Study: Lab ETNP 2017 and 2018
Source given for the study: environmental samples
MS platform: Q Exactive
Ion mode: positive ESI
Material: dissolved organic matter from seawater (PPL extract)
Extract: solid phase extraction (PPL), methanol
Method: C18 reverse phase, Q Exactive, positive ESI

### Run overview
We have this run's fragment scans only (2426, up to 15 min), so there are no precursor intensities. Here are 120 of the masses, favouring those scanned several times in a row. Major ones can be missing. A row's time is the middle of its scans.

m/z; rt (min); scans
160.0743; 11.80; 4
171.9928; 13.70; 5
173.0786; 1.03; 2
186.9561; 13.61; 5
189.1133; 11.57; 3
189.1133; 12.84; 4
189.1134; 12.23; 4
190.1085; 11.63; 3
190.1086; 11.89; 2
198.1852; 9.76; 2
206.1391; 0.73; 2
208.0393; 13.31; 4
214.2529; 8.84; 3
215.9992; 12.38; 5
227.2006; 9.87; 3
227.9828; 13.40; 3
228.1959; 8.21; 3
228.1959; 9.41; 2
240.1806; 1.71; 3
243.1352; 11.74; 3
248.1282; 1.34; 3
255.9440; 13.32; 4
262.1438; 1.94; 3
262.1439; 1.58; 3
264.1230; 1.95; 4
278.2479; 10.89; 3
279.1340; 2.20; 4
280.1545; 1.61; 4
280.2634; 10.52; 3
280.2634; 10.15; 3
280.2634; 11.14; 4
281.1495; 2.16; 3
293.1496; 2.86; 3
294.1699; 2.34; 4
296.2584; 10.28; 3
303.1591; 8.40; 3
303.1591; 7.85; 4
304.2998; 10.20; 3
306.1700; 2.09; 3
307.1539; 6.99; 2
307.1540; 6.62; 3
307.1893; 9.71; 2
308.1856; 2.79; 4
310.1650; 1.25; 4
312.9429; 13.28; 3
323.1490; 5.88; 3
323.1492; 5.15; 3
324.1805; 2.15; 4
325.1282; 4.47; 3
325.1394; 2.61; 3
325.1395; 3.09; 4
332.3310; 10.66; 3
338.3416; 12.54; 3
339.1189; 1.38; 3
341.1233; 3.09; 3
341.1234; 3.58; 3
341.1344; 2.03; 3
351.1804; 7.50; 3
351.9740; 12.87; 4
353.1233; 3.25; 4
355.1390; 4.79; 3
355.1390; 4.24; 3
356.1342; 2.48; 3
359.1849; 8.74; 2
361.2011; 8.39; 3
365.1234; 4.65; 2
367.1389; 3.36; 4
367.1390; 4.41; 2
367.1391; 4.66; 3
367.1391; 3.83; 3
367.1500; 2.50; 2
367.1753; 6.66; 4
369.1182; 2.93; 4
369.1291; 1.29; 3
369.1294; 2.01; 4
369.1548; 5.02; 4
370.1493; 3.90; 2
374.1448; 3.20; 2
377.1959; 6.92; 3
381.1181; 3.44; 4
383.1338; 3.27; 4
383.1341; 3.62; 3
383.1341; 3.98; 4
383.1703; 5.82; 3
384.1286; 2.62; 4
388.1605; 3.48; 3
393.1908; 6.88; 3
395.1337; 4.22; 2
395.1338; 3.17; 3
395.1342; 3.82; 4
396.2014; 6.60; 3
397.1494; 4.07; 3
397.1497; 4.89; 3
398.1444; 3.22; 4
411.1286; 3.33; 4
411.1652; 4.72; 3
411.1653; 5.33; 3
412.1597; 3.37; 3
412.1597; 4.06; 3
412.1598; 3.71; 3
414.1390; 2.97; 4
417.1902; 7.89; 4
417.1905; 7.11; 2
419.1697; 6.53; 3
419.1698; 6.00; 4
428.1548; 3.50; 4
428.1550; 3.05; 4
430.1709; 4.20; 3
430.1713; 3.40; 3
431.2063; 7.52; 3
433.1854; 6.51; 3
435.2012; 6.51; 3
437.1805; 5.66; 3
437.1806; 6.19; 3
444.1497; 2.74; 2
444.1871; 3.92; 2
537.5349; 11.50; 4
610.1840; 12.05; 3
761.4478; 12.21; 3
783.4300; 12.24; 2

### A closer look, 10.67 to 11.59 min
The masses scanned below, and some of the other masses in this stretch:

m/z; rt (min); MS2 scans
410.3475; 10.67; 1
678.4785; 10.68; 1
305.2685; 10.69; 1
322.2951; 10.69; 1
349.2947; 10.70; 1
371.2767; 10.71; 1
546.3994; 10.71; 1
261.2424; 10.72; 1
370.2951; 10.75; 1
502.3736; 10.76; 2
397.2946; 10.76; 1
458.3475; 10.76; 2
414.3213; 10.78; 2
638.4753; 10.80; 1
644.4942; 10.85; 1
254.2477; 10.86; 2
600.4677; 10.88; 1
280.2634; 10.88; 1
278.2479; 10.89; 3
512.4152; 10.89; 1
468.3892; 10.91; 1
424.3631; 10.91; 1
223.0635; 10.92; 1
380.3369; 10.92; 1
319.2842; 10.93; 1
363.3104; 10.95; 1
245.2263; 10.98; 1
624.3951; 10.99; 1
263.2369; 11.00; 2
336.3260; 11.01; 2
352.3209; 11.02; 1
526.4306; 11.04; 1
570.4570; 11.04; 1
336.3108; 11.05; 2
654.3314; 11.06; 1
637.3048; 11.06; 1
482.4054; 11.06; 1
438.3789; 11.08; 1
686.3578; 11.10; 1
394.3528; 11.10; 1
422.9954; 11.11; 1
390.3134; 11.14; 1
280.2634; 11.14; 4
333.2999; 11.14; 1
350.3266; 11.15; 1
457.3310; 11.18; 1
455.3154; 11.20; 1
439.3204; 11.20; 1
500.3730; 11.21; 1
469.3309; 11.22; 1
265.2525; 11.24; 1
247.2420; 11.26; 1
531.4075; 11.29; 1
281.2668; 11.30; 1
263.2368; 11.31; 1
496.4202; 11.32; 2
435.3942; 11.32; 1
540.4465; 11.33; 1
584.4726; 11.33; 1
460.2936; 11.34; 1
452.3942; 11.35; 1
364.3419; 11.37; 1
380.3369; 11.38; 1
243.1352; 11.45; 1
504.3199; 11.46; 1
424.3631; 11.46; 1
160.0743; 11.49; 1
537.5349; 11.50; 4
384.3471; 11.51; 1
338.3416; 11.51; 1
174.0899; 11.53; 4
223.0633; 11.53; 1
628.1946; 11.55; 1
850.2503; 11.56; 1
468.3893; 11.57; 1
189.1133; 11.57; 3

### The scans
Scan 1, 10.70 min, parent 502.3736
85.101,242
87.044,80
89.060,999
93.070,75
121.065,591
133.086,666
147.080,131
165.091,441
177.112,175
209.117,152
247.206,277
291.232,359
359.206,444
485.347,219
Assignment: Likely formula C27H48O7 ([M+NH4]+, ion C27H52NO7+). Likely class: Benzene and substituted derivatives.
Assigned peaks:
485.347 C27H49O7+ (NH3 lost)
359.206 C18H31O7+ (C9H21N lost)
247.206 C17H27O+
209.117 C12H17O3+
165.091 C10H13O2+
147.080 C10H11O+
121.065 C8H9O+
93.070 C7H9+
87.044 C4H7O2+
85.101 C6H13+
Possible structures for C27H48O7 [M+NH4]+ (probability):
CCCCCCC(C)(C)c1ccc(OCCOCCOCCOCCOCCOCCO)cc1 0.21
CCCCCCCCCc1ccc(OCCOCCOCCOCCOCCOCCO)cc1 0.14
something else 0.65

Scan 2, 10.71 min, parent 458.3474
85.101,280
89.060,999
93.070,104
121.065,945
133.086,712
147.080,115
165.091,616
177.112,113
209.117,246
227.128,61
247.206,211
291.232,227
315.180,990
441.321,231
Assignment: Likely formula C25H44O6 ([M+NH4]+, ion C25H48NO6+). Likely class: Benzene and substituted derivatives.
Assigned peaks:
441.321 C25H45O6+ (NH3 lost)
315.180 C16H27O6+ (C9H21N lost)
247.206 C17H27O+
227.128 C12H19O4+
209.117 C12H17O3+
165.091 C10H13O2+
147.080 C10H11O+
121.065 C8H9O+
93.070 C7H9+
85.101 C6H13+
Possible structures for C25H44O6 [M+NH4]+ (probability):
CCCCCCC(C)(C)c1ccc(OCCOCCOCCOCCOCCO)cc1 0.28
CCCCCCCCCc1ccc(OCCOCCOCCOCCOCCO)cc1 0.14
something else 0.58

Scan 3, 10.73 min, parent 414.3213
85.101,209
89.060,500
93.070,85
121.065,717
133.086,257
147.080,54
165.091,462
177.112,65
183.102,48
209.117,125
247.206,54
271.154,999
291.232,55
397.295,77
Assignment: Likely formula C23H40O5 ([M+NH4]+, ion C23H44NO5+).
Assigned peaks:
397.295 C23H41O5+ (NH3 lost)
271.154 C14H23O5+ (C9H21N lost)
209.117 C12H17O3+
183.102 C10H15O3+
165.091 C10H13O2+
147.080 C10H11O+
121.065 C8H9O+
93.070 C7H9+
85.101 C6H13+

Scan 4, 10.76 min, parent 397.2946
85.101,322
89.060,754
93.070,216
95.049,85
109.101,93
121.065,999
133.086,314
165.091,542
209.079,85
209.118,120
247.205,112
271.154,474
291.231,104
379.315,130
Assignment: Elutes with scan 3, and together they fit one molecule, C23H40O5, as [M+NH4]+ there and [M+H]+ here. That would make the ion C23H41O5+.
Assigned peaks:
291.231 C19H31O2+ (C4H10O3 lost)
271.154 C14H23O5+ (C9H18 lost)
247.205 C17H27O+ (C6H14O4 lost)
165.091 C10H13O2+
121.065 C8H9O+
109.101 C8H13+
95.049 C6H7O+
93.070 C7H9+
85.101 C6H13+
Possible structures for C23H40O5 [M+H]+ (probability):
CCCCCCC(C)(C)c1ccc(OCCOCCOCCOCCO)cc1 0.25
nonoxynol 4, CCCCCCCCCc1ccc(OCCOCCOCCOCCO)cc1 0.19
something else 0.56

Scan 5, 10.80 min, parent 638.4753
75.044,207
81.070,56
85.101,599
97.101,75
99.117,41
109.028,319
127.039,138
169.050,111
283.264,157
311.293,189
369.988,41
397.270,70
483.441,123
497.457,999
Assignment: Probably PA 30:0, C33H65O8P, as [M+NH4]+.
Assigned peaks:
497.457 C31H61O4+ (C2H8NO4P lost)
483.441 C30H59O4+ (C3H10NO4P lost)
283.264 C18H35O2+
169.050 C8H9O4+
127.039 C6H7O3+
109.028 C6H5O2+
99.117 C7H15+
97.101 C7H13+
85.101 C6H13+
81.070 C6H9+
75.044 C3H7O2+

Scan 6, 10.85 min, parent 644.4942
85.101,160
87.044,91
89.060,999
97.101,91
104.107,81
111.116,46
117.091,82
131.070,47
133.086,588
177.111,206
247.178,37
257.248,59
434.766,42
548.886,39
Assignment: [M+NH4]+ of C32H66O11; a weak lead is CCCCCCCCCCCCOCCOCCOCCOCCOCCOCCOCCOCCOCCOCCO or something close to it. Likely class: Organooxygen compounds.
Assigned peaks:
257.248 C16H33O2+
177.111 C8H17O4+
133.086 C6H13O3+
131.070 C6H11O3+
117.091 C6H13O2+
111.116 C8H15+
97.101 C7H13+
89.060 C4H9O2+
87.044 C4H7O2+
85.101 C6H13+

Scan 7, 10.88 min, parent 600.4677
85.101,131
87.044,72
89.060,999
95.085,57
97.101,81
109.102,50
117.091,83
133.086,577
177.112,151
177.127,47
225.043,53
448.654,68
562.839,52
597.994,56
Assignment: Likely Polidocanol, CCCCCCCCCCCCOCCOCCOCCOCCOCCOCCOCCOCCOCCO or a close isomer (C30H62O10, [M+NH4]+). Likely class: Organooxygen compounds.
Assigned peaks:
177.127 C12H17O+
177.112 C8H17O4+
133.086 C6H13O3+
117.091 C6H13O2+
109.102 C8H13+
97.101 C7H13+
95.085 C7H11+
89.060 C4H9O2+
87.044 C4H7O2+
85.101 C6H13+

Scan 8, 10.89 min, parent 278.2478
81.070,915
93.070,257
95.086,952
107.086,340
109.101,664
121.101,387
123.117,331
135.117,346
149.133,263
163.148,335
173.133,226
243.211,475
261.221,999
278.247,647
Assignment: Probably FA 18:3 amide, C18H31NO, as [M+H]+.
Assigned peaks:
278.247 C18H32NO+ (precursor)
261.221 C18H29O+ (NH3 lost)
243.211 C18H27+ (H2O + NH3 lost)
163.148 C12H19+ (C6H13NO lost)
149.133 C11H17+ (C7H15NO lost)
135.117 C10H15+ (C8H17NO lost)
123.117 C9H15+ (C9H17NO lost)
121.101 C9H13+ (C9H19NO lost)
109.101 C8H13+ (C10H19NO lost)
107.086 C8H11+ (C10H21NO lost)
95.086 C7H11+ (C11H21NO lost)
93.070 C7H9+ (C11H23NO lost)
81.070 C6H9+ (C12H23NO lost)

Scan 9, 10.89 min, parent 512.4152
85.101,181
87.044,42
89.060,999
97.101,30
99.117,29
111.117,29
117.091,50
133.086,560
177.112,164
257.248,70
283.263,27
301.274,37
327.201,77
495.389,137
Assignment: Likely Dodecylheptaglycol, CCCCCCCCCCCCOCCOCCOCCOCCOCCOCCOCCO or a close isomer (C26H54O8, [M+NH4]+). Likely class: Organooxygen compounds.
Assigned peaks:
495.389 C26H55O8+ (NH3 lost)
327.201 C14H31O8+ (C12H27N lost)
257.248 C16H33O2+
177.112 C8H17O4+
133.086 C6H13O3+
117.091 C6H13O2+
89.060 C4H9O2+
87.044 C4H7O2+
85.101 C6H13+

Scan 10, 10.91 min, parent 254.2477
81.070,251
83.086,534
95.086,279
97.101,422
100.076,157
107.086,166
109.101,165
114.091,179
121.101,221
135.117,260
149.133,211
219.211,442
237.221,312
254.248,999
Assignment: Likely formula C16H31NO ([M+H]+, ion C16H32NO+). Likely class: Fatty Acyls.
Assigned peaks:
254.248 C16H32NO+ (precursor)
237.221 C16H29O+ (NH3 lost)
219.211 C16H27+ (H2O + NH3 lost)
135.117 C10H15+
121.101 C9H13+
114.091 C6H12NO+ (C10H20 lost)
109.101 C8H13+ (C8H19NO lost)
107.086 C8H11+
100.076 C5H10NO+ (C11H22 lost)
97.101 C7H13+ (C9H19NO lost)
95.086 C7H11+ (C9H21NO lost)
83.086 C6H11+ (C10H21NO lost)
81.070 C6H9+ (C10H23NO lost)

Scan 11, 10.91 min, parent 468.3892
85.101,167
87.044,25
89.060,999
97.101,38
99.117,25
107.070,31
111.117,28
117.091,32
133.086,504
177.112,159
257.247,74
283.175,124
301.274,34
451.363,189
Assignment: Likely formula C24H50O7 ([M+NH4]+, ion C24H54NO7+). Likely class: Organooxygen compounds.
Assigned peaks:
451.363 C24H51O7+ (NH3 lost)
283.175 C12H27O7+ (C12H27N lost)
257.247 C16H33O2+
85.101 C6H13+
Possible structures for C24H50O7 [M+NH4]+ (probability):
Hexaethylene glycol monododecyl ether, CCCCCCCCCCCCOCCOCCOCCOCCOCCOCCO 0.38
CCCCCCCCCCC(C)OCCOCCOCCOCCOCCOCCO (in silico) 0.05
something else 0.57

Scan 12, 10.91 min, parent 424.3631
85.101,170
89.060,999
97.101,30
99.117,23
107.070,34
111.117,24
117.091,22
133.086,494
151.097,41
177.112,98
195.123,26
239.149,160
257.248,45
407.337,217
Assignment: Likely Laureth-5, CCCCCCCCCCCCOCCOCCOCCOCCOCCO or a close isomer (C22H46O6, [M+NH4]+). Likely class: Organooxygen compounds.
Assigned peaks:
407.337 C22H47O6+ (NH3 lost)
239.149 C10H23O6+ (C12H27N lost)
151.097 C6H15O4+
85.101 C6H13+

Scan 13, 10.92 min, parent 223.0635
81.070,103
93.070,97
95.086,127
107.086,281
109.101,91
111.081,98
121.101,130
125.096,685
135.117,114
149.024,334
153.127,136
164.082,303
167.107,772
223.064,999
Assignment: Small ions: 125.096 C8H13O+, 111.081 C7H11O+, 107.086 C8H11+, 95.086 C7H11+, 93.070 C7H9+, 81.070 C6H9+. No formula scored well. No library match.

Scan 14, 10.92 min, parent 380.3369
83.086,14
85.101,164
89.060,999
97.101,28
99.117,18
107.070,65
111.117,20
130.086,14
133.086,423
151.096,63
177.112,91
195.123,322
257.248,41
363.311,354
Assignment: Likely 3,6,9,12-Tetraoxatetracosan-1-ol, CCCCCCCCCCCCOCCOCCOCCOCCO or a close isomer (C20H42O5, [M+NH4]+). Likely class: Organooxygen compounds.
Assigned peaks:
363.311 C20H43O5+ (NH3 lost)
195.123 C8H19O5+ (C12H27N lost)
151.096 C6H15O4+
107.070 C4H11O3+
85.101 C6H13+

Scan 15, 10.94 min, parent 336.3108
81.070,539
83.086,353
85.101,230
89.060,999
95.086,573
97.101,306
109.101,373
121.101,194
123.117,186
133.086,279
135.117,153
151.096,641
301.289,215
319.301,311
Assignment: Likely Triethylene Glycol Monododecyl Ether, CCCCCCCCCCCCOCCOCCOCCO or a close isomer (C18H38O4, [M+NH4]+).
Assigned peaks:
151.096 C6H15O4+ (C12H27N lost)
135.117 C10H15+
123.117 C9H15+
121.101 C9H13+
109.101 C8H13+
97.101 C7H13+
95.086 C7H11+
85.101 C6H13+
83.086 C6H11+
81.070 C6H9+

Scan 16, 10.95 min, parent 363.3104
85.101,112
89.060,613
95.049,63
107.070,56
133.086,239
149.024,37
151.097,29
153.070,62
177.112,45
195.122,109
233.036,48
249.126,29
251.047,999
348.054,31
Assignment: Comes out with scan 14, and the two masses fit one molecule, C20H42O5, as [M+NH4]+ there and [M+H]+ here. That would make the ion C20H43O5+.
Assigned peaks:
195.122 C8H19O5+ (C12H24 lost)
107.070 C4H11O3+
95.049 C6H7O+
85.101 C6H13+

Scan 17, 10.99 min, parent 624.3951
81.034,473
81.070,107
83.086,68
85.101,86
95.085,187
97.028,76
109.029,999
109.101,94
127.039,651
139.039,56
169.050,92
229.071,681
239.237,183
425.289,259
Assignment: [M+NH4]+ of C30H54O12; a weak lead is CCCCCCCCCCCCCCCC(=O)OC1C(O)C(COC(C)=O)OC(OCC(O)C(O)CO)C1OC(C)=O or something close to it. Likely class: Saccharolipids.
Assigned peaks:
239.237 C16H31O+
229.071 C10H13O6+
169.050 C8H9O4+
139.039 C7H7O3+
127.039 C6H7O3+
109.101 C8H13+
109.029 C6H5O2+
97.028 C5H5O2+
95.085 C7H11+
85.101 C6H13+
83.086 C6H11+
81.070 C6H9+
81.034 C5H5O+
Possible structures for C30H54O12 [M+NH4]+ (probability):
CCCCCCCCCCCCCCCC(=O)OC1C(O)C(COC(C)=O)OC(OCC(O)C(O)CO)C1OC(C)=O 0.09
CCCCCCCCCCCCCCCC(=O)OC1C(OC(C)=O)C(CO)OC(OCC(O)C(O)CO)C1OC(C)=O (in silico) 0.03
something else 0.88

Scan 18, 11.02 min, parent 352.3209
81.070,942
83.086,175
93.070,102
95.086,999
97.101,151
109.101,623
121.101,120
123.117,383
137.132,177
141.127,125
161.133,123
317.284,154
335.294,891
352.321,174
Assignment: Tentatively the lipid FA 22:3 (C22H38O2, [M+NH4]+).
Assigned peaks:
352.321 C22H42NO2+ (precursor)
335.294 C22H39O2+ (NH3 lost)
317.284 C22H37O+ (H2O + NH3 lost)
161.133 C12H17+
141.127 C9H17O+
137.132 C10H17+
123.117 C9H15+
121.101 C9H13+
109.101 C8H13+
97.101 C7H13+
95.086 C7H11+
93.070 C7H9+
83.086 C6H11+
81.070 C6H9+

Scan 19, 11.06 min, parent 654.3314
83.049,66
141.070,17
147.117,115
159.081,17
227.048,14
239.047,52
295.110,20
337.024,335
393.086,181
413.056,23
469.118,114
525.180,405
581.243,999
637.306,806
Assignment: Tentatively CC(C)(C)c1ccc(OP2(=O)OCC3(CO2)COP(=O)(Oc2ccc(C(C)(C)C)cc2C(C)(C)C)OC3)c(C(C)(C)C)c1 (C33H50O8P2, [M+NH4]+). Likely class: Organic phosphoric acids and derivatives.
Assigned peaks:
637.306 C33H51O8P2+ (NH3 lost)
581.243 C29H43O8P2+ (C4H11N lost)
525.180 C25H35O8P2+ (C8H19N lost)
469.118 C21H27O8P2+ (C12H27N lost)
393.086 C15H23O8P2+
337.024 C11H15O8P2+
239.047 C11H12O4P+
147.117 C11H15+
83.049 C5H7O+
Possible structures for C33H50O8P2 [M+NH4]+ (probability):
CC(C)(C)c1ccc(OP2(=O)OCC3(CO2)COP(=O)(Oc2ccc(C(C)(C)C)cc2C(C)(C)C)OC3)c(C(C)(C)C)c1 0.66
something else 0.34

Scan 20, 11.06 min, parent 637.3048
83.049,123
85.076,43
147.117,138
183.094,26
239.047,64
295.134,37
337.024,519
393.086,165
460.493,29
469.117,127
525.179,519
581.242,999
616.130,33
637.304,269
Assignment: Comes out with scan 19, and the two masses fit one molecule, C33H50O8P2, as [M+NH4]+ there and [M+H]+ here. Tentatively CC(C)(C)c1ccc(OP2(=O)OCC3(CO2)COP(=O)(Oc2ccc(C(C)(C)C)cc2C(C)(C)C)OC3)c(C(C)(C)C)c1 (C33H50O8P2, [M+H]+).
Assigned peaks:
637.304 C33H51O8P2+ (precursor)
581.242 C29H43O8P2+ (C4H8 lost)
525.179 C25H35O8P2+ (C8H16 lost)
469.117 C21H27O8P2+ (C12H24 lost)
393.086 C15H23O8P2+
337.024 C11H15O8P2+
239.047 C11H12O4P+
147.117 C11H15+
83.049 C5H7O+
Possible structures for C33H50O8P2 [M+H]+ (probability):
CC(C)(C)c1ccc(OP2(=O)OCC3(CO2)COP(=O)(Oc2ccc(C(C)(C)C)cc2C(C)(C)C)OC3)c(C(C)(C)C)c1 0.65
something else 0.35

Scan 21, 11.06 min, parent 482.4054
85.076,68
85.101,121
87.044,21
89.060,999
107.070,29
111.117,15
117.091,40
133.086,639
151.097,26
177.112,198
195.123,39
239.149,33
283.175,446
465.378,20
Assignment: Likely formula C25H52O7 ([M+NH4]+, ion C25H56NO7+). Likely class: Organooxygen compounds.
Assigned peaks:
283.175 C12H27O7+ (C13H29N lost)
117.091 C6H13O2+
85.101 C6H13+
Possible structures for C25H52O7 [M+NH4]+ (probability):
CCCCCCCCCCCCCOCCOCCOCCOCCOCCOCCO 0.27
CCCCCCCCCCCC(C)OCCOCCOCCOCCOCCOCCO (in silico) 0.08
something else 0.65

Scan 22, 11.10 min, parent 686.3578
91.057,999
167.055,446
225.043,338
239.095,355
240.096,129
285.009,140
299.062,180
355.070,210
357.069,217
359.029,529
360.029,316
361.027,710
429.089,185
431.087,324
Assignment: Best ion formula, uncertain: C34H58NO9P2+. A better scan would help confirm this.

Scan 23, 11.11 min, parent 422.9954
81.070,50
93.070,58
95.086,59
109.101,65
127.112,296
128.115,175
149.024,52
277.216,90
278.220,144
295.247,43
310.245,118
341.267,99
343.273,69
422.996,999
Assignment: Small ions: 127.112 C8H15O+, 109.101 C8H13+, 95.086 C7H11+, 93.070 C7H9+, 81.070 C6H9+. No formula scored well. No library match.

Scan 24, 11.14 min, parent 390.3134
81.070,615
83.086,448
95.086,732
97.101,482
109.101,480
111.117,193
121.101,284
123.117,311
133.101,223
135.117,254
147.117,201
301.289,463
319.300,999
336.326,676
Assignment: Small ions: 147.117 C11H15+, 135.117 C10H15+, 133.101 C10H13+, 123.117 C9H15+, 121.101 C9H13+, 111.117 C8H15+, 109.101 C8H13+, 97.101 C7H13+, 95.086 C7H11+, 83.086 C6H11+, 81.070 C6H9+. No formula scored well. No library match.

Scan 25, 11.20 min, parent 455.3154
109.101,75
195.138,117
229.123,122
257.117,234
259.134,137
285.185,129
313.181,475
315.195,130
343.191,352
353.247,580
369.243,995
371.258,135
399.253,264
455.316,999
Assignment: Best ion formula, uncertain: C29H43O4+.
Assigned peaks:
455.316 C29H43O4+ (precursor)
399.253 C25H35O4+ (C4H8 lost)
371.258 C24H35O3+ (C5H8O lost)
369.243 C24H33O3+ (C5H10O lost)
353.247 C24H33O2+ (C5H10O2 lost)
343.191 C21H27O4+ (C8H16 lost)
315.195 C20H27O3+ (C9H16O lost)
313.181 C20H25O3+ (C9H18O lost)
285.185 C19H25O2+ (C10H18O2 lost)
259.134 C16H19O3+ (C13H24O lost)
257.117 C16H17O3+ (C13H26O lost)
229.123 C15H17O2+
195.138 C12H19O2+
109.101 C8H13+

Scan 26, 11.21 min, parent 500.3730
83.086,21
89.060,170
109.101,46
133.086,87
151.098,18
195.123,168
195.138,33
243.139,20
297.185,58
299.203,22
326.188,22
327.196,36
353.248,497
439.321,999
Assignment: Ion formula C31H50NO4+; adduct and structure open. A better scan would help confirm this.
Assigned peaks:
439.321 C29H43O3+ (C2H7NO lost)
353.248 C24H33O2+ (C7H17NO2 lost)
297.185 C20H25O2+
109.101 C8H13+

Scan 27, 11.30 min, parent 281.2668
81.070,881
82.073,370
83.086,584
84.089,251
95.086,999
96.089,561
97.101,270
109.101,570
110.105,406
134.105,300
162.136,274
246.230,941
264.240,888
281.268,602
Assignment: Ion formula C18H34NO+; adduct and structure open. The selected precursor is its M+1 isotope peak.

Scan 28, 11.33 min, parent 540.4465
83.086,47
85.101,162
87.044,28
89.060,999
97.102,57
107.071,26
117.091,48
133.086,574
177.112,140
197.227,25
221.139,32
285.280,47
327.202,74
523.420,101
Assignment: [M+NH4]+ of C28H58O8; a weak lead is CCCCCCCCCCCCCCOCCOCCOCCOCCOCCOCCOCCO or something close to it. Likely class: Organooxygen compounds.
Assigned peaks:
523.420 C28H59O8+ (NH3 lost)
327.202 C14H31O8+
117.091 C6H13O2+
97.102 C7H13+
85.101 C6H13+
83.086 C6H11+

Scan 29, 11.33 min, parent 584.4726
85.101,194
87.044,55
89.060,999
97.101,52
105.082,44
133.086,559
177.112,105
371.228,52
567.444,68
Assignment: [M+NH4]+ of C30H62O9; a weak lead is CCCCCCCCCCCCCCOCCOCCOCCOCCOCCOCCOCCOCCO or something close to it. Likely class: Organooxygen compounds.
Assigned peaks:
371.228 C16H35O9+
177.112 C8H17O4+
133.086 C6H13O3+
97.101 C7H13+
89.060 C4H9O2+
87.044 C4H7O2+
85.101 C6H13+

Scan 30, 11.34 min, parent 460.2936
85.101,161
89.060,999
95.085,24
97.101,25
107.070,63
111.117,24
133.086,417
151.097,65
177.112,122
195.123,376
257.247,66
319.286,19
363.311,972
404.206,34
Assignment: Likely CCCCCCCCCCCCOCCOCCOCCOCCOS(=O)(=O)O or a close isomer (C20H42O8S, [M+NH4]+). Likely class: Organic sulfuric acids and derivatives.
Assigned peaks:
363.311 C20H43O5+ (H3NO3S lost)
257.247 C16H33O2+
195.123 C8H19O5+
177.112 C8H17O4+
151.097 C6H15O4+
133.086 C6H13O3+
107.070 C4H11O3+
89.060 C4H9O2+
85.101 C6H13+

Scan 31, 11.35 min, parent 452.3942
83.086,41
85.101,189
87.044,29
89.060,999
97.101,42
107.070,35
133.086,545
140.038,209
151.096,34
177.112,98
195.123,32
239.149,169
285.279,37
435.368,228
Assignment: [M+NH4]+ of C24H50O6; a weak lead is CCCCCCCCCCCCCCOCCOCCOCCOCCOCCO or something close to it.
Assigned peaks:
435.368 C24H51O6+ (NH3 lost)
239.149 C10H23O6+
97.101 C7H13+
85.101 C6H13+
83.086 C6H11+

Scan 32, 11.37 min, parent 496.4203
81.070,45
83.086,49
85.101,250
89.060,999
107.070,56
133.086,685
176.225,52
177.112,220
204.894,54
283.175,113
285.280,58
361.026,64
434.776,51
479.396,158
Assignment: [M+NH4]+ of C26H54O7; a weak lead is 3,6,9,12,15,18-Hexaoxadotriacontan-1-ol, CCCCCCCCCCCCCCOCCOCCOCCOCCOCCOCCO or something close to it.
Assigned peaks:
479.396 C26H55O7+ (NH3 lost)
283.175 C12H27O7+
107.070 C4H11O3+
85.101 C6H13+
83.086 C6H11+
81.070 C6H9+

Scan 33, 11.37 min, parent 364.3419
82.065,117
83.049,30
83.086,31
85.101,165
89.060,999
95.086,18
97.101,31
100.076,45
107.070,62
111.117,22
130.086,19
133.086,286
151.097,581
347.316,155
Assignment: [M+NH4]+ of C20H42O4; a weak lead is 2-[2-(2-tetradecoxyethoxy)ethoxy]ethanol, CCCCCCCCCCCCCCOCCOCCOCCO or something close to it.
Assigned peaks:
347.316 C20H43O4+ (NH3 lost)
151.097 C6H15O4+
107.070 C4H11O3+
85.101 C6H13+

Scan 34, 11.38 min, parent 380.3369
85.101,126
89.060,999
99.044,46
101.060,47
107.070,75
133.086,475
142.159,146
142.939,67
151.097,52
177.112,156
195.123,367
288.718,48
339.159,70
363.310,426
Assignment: Likely 3,6,9,12-Tetraoxatetracosan-1-ol, CCCCCCCCCCCCOCCOCCOCCOCCO or a close isomer (C20H42O5, [M+NH4]+). Likely class: Organooxygen compounds.
Assigned peaks:
363.310 C20H43O5+ (NH3 lost)
195.123 C8H19O5+ (C12H27N lost)
151.097 C6H15O4+
107.070 C4H11O3+
101.060 C5H9O2+
99.044 C5H7O2+
85.101 C6H13+

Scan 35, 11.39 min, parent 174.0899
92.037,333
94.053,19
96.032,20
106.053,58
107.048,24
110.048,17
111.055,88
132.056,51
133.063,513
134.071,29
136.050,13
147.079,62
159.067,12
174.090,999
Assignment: Mass differences fit HCN to 147.079. Small ions: 134.071 C7H8N3+, 132.056 C7H6N3+. No formula scored well. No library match.

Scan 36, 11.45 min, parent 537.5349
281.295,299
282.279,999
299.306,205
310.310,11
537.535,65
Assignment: Likely N-[2-(hexadecanoylamino)ethyl]hexadecanamide, CCCCCCCCCCCCCCCC(=O)NCCNC(=O)CCCCCCCCCCCCCCC or a close isomer (C34H68N2O2, [M+H]+). Likely class: Fatty Acyls.
Assigned peaks:
537.535 C34H69N2O2+ (precursor)
299.306 C18H39N2O+
282.279 C18H36NO+
281.295 C18H37N2+

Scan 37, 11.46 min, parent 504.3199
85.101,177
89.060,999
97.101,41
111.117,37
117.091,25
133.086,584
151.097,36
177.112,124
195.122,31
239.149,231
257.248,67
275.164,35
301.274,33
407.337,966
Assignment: Likely C12-alkyl-5-ethoxy-sulfate, CCCCCCCCCCCCOCCOCCOCCOCCOCCOS(=O)(=O)O or a close isomer (C22H46O9S, [M+NH4]+). Likely class: Organic sulfuric acids and derivatives.
Assigned peaks:
407.337 C22H47O6+ (H3NO3S lost)
257.248 C16H33O2+
239.149 C10H23O6+
177.112 C8H17O4+
133.086 C6H13O3+
97.101 C7H13+
89.060 C4H9O2+
85.101 C6H13+

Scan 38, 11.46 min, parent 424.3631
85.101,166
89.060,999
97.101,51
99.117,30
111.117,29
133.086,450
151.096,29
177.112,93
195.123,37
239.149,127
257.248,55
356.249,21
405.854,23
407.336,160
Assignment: Likely Laureth-5, CCCCCCCCCCCCOCCOCCOCCOCCOCCO or a close isomer (C22H46O6, [M+NH4]+).
Assigned peaks:
407.336 C22H47O6+ (NH3 lost)
239.149 C10H23O6+ (C12H27N lost)
97.101 C7H13+
85.101 C6H13+

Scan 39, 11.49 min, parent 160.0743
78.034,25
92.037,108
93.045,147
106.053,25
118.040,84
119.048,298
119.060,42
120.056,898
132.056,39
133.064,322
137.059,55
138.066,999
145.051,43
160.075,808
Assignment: Mass differences fit HCN to 133.064. Small ions: 120.056 C6H6N3+, 118.040 C6H4N3+, 93.045 C5H5N2+. No formula scored well. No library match.

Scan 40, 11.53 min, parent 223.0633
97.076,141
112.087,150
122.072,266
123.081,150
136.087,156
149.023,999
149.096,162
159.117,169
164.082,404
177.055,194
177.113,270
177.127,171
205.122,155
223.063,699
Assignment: Small ions: 136.087 C7H10N3+, 122.072 C6H8N3+, 97.076 C5H9N2+. No formula scored well. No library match.

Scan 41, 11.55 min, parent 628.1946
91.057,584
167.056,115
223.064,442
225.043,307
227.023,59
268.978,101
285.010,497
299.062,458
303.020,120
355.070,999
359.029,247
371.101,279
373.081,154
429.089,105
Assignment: Reads as siloxane background ion.

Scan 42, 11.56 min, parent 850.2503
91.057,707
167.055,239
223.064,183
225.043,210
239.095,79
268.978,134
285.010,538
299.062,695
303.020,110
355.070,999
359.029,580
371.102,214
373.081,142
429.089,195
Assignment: Reads as siloxane background ion.

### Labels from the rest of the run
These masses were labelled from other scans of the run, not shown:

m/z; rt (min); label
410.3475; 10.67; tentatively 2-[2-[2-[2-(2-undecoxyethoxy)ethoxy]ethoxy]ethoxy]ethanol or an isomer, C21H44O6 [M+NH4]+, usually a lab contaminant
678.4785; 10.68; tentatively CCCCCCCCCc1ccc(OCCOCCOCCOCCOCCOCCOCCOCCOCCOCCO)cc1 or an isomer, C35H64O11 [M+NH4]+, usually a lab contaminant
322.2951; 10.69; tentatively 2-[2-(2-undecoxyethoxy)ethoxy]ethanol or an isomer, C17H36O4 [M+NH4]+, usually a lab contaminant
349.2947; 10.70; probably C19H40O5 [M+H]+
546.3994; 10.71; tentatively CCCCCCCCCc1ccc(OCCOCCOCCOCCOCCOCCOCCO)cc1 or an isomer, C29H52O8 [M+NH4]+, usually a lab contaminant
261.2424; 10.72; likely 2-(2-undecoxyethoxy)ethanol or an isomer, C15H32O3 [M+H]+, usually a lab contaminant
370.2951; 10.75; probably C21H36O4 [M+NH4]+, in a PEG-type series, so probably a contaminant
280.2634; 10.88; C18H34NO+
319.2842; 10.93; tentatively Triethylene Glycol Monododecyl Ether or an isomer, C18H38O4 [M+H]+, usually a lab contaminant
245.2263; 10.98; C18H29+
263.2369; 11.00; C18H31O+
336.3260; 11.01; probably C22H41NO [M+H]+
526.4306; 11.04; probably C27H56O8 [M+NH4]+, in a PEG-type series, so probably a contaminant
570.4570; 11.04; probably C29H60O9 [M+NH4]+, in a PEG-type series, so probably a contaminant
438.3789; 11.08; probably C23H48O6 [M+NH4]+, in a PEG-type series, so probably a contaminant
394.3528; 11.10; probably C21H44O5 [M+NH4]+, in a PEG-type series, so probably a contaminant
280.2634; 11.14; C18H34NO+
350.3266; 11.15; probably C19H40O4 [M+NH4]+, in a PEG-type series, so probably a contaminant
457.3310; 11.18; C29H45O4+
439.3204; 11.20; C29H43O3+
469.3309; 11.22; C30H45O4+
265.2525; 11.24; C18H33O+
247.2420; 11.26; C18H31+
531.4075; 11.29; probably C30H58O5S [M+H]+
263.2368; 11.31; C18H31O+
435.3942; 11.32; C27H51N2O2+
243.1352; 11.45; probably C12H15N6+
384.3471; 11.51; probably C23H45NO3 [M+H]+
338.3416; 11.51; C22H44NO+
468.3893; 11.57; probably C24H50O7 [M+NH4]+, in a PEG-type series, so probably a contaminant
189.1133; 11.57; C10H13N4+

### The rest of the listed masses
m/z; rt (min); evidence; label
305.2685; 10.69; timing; probably [M+H]+ of the molecule that gives 322.2951 (tentatively 2-[2-(2-undecoxyethoxy)ethoxy]ethanol or an isomer), usually a lab contaminant
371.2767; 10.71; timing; probably [M+Na]+ of the molecule that gives 349.2947 (C19H40O5)
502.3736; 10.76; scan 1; probably C27H48O7 [M+NH4]+, in a PEG-type series, so probably a contaminant
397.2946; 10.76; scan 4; probably C23H40O5 [M+H]+
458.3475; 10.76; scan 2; probably C25H44O6 [M+NH4]+, in a PEG-type series, so probably a contaminant
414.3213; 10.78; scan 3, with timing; probably [M+NH4]+ of the molecule that gives 397.2946 (C23H40O5)
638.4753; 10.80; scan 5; likely PA 30:0, C33H65O8P [M+NH4]+
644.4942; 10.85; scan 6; tentatively CCCCCCCCCCCCOCCOCCOCCOCCOCCOCCOCCOCCOCCOCCO or an isomer, C32H66O11 [M+NH4]+, usually a lab contaminant
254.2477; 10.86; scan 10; probably C16H31NO [M+H]+
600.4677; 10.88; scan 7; likely Polidocanol or an isomer, C30H62O10 [M+NH4]+, usually a lab contaminant
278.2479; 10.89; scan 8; likely FA 18:3 amide, C18H31NO [M+H]+
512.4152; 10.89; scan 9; likely Dodecylheptaglycol or an isomer, C26H54O8 [M+NH4]+, usually a lab contaminant
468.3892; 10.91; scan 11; probably C24H50O7 [M+NH4]+, in a PEG-type series, so probably a contaminant
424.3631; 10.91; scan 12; likely Laureth-5 or an isomer, C22H46O6 [M+NH4]+, usually a lab contaminant
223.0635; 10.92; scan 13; unassigned
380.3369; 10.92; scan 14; likely 3,6,9,12-Tetraoxatetracosan-1-ol or an isomer, C20H42O5 [M+NH4]+, usually a lab contaminant
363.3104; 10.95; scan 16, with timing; probably [M+H]+ of the molecule that gives 380.3369 (likely 3,6,9,12-Tetraoxatetracosan-1-ol or an isomer), usually a lab contaminant
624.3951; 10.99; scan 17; tentatively CCCCCCCCCCCCCCCC(=O)OC1C(O)C(COC(C)=O)OC(OCC(O)C(O)CO)C1OC(C)=O or an isomer, C30H54O12 [M+NH4]+
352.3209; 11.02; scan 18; tentatively FA 22:3, C22H38O2 [M+NH4]+
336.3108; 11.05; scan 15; likely Triethylene Glycol Monododecyl Ether or an isomer, C18H38O4 [M+NH4]+, usually a lab contaminant
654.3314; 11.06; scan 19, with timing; probably [M+NH4]+ of the molecule that gives 637.3048 (C33H50O8P2), usually a lab contaminant
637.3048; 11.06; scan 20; tentatively CC(C)(C)c1ccc(OP2(=O)OCC3(CO2)COP(=O)(Oc2ccc(C(C)(C)C)cc2C(C)(C)C)OC3)c(C(C)(C)C)c1, C33H50O8P2 [M+H]+, usually a lab contaminant
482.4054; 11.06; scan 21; probably C25H52O7 [M+NH4]+, in a PEG-type series, so probably a contaminant
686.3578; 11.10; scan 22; tentatively C34H58NO9P2+
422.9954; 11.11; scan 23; unassigned
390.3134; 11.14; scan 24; unassigned
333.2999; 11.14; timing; probably [M+H]+ of the molecule that gives 350.3266 (C19H40O4), in a PEG-type series, so probably a contaminant
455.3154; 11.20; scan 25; tentatively C29H43O4+
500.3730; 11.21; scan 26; probably C31H50NO4+
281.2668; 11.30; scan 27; perhaps an isotope peak of C18H34NO+
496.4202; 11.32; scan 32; tentatively 3,6,9,12,15,18-Hexaoxadotriacontan-1-ol or an isomer, C26H54O7 [M+NH4]+, usually a lab contaminant
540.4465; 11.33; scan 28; tentatively CCCCCCCCCCCCCCOCCOCCOCCOCCOCCOCCOCCO or an isomer, C28H58O8 [M+NH4]+, usually a lab contaminant
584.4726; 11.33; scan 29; tentatively CCCCCCCCCCCCCCOCCOCCOCCOCCOCCOCCOCCOCCO or an isomer, C30H62O9 [M+NH4]+, usually a lab contaminant
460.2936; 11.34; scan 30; likely CCCCCCCCCCCCOCCOCCOCCOCCOS(=O)(=O)O or an isomer, C20H42O8S [M+NH4]+, usually a lab contaminant
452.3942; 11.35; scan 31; tentatively CCCCCCCCCCCCCCOCCOCCOCCOCCOCCO or an isomer, C24H50O6 [M+NH4]+, usually a lab contaminant
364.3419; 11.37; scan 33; tentatively 2-[2-(2-tetradecoxyethoxy)ethoxy]ethanol or an isomer, C20H42O4 [M+NH4]+, usually a lab contaminant
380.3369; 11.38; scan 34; likely 3,6,9,12-Tetraoxatetracosan-1-ol or an isomer, C20H42O5 [M+NH4]+, usually a lab contaminant
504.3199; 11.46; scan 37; likely C12-alkyl-5-ethoxy-sulfate or an isomer, C22H46O9S [M+NH4]+, usually a lab contaminant
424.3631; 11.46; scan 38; likely Laureth-5 or an isomer, C22H46O6 [M+NH4]+, usually a lab contaminant
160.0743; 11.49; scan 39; unassigned
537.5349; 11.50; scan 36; likely N-[2-(hexadecanoylamino)ethyl]hexadecanamide or an isomer, C34H68N2O2 [M+H]+, usually a lab contaminant
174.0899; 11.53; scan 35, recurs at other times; unassigned (perhaps background, or a peak's tail)
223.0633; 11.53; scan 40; unassigned
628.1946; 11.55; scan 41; probably a siloxane background ion
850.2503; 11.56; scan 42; probably a siloxane background ion

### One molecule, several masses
- At 10.69 min, 2 masses probably come from one molecule, tentatively 2-[2-(2-undecoxyethoxy)ethoxy]ethanol or an isomer (C17H36O4), usually a lab contaminant: 322.2951 [M+NH4]+ and 305.2685 [M+H]+.
- At 10.70 min, 2 masses probably come from one molecule, C19H40O5: 349.2947 [M+H]+ and 371.2767 [M+Na]+.
- At 10.76 min, 2 masses probably come from one molecule, C23H40O5: 397.2946 [M+H]+ and 414.3213 [M+NH4]+.
- At 10.92 min, 2 masses probably come from one molecule, likely 3,6,9,12-Tetraoxatetracosan-1-ol or an isomer (C20H42O5), usually a lab contaminant: 380.3369 [M+NH4]+ and 363.3104 [M+H]+.
- At 11.06 min, 2 masses probably come from one molecule, tentatively CC(C)(C)c1ccc(OP2(=O)OCC3(CO2)COP(=O)(Oc2ccc(C(C)(C)C)cc2C(C)(C)C)OC3)c(C(C)(C)C)c1 (C33H50O8P2), usually a lab contaminant: 637.3048 [M+H]+ and 654.3314 [M+NH4]+.
- At 11.15 min, 2 masses probably come from one molecule, C19H40O4, in a PEG-type series, so probably a contaminant: 350.3266 [M+NH4]+ and 333.2999 [M+H]+.